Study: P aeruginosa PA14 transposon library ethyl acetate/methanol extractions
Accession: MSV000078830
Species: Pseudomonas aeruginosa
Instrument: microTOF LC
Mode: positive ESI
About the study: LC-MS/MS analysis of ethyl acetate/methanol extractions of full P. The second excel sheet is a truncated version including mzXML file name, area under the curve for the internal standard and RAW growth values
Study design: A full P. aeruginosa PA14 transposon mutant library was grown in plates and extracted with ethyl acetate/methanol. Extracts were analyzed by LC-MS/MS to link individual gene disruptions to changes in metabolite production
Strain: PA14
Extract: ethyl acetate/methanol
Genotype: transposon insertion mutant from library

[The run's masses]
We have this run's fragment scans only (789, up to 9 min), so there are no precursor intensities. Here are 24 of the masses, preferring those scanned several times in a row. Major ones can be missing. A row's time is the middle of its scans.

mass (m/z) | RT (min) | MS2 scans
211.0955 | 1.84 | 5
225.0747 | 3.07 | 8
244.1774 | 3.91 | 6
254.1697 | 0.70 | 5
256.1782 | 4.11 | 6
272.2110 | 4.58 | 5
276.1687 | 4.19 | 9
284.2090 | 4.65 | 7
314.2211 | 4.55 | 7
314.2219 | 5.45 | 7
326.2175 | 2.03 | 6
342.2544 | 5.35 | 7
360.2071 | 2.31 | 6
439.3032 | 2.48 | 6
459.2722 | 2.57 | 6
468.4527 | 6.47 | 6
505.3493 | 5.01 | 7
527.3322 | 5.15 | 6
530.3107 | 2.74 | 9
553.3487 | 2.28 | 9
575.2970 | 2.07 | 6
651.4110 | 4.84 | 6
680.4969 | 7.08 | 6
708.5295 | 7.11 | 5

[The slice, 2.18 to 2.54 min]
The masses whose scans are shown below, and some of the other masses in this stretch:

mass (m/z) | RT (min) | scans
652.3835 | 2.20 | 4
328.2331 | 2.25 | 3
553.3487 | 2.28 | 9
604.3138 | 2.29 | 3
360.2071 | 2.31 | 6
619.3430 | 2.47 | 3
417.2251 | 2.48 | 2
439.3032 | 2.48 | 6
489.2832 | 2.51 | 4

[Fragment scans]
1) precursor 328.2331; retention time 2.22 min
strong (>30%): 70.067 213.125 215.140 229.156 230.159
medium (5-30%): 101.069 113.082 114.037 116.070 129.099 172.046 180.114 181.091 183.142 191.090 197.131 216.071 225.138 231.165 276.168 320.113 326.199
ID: Tentative composition C14H34NO7+. The call may need more than this one scan. Much of the strong signal is not assigned to this ion.

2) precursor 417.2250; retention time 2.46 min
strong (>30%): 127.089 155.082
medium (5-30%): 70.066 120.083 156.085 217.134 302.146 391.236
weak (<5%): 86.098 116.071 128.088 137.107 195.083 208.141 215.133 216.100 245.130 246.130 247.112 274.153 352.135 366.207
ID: Tentative composition C22H34NaO6+. The call may need more than this one scan.

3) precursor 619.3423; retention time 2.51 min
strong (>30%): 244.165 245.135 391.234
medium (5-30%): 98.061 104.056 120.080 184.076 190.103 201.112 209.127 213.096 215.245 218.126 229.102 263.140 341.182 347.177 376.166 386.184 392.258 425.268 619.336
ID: Tentative composition C30H47N6O8+. The call may need more than this one scan.
Annotated peaks:
98.061 C5H8NO+
120.080 C8H10N+
184.076 C12H10NO+
218.126 C7H16N5O3+
244.165 C11H22N3O3+
376.166 C17H22N5O5+

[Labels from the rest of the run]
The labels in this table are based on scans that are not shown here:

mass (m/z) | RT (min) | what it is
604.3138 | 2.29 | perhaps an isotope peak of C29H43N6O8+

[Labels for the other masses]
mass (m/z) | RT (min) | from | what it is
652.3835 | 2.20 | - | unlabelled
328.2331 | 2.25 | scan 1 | tentatively C14H34NO7+ (the spectrum may be mixed)
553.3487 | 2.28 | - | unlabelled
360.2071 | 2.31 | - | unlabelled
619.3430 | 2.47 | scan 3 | tentatively C30H47N6O8+
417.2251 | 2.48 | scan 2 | tentatively C22H34NaO6+
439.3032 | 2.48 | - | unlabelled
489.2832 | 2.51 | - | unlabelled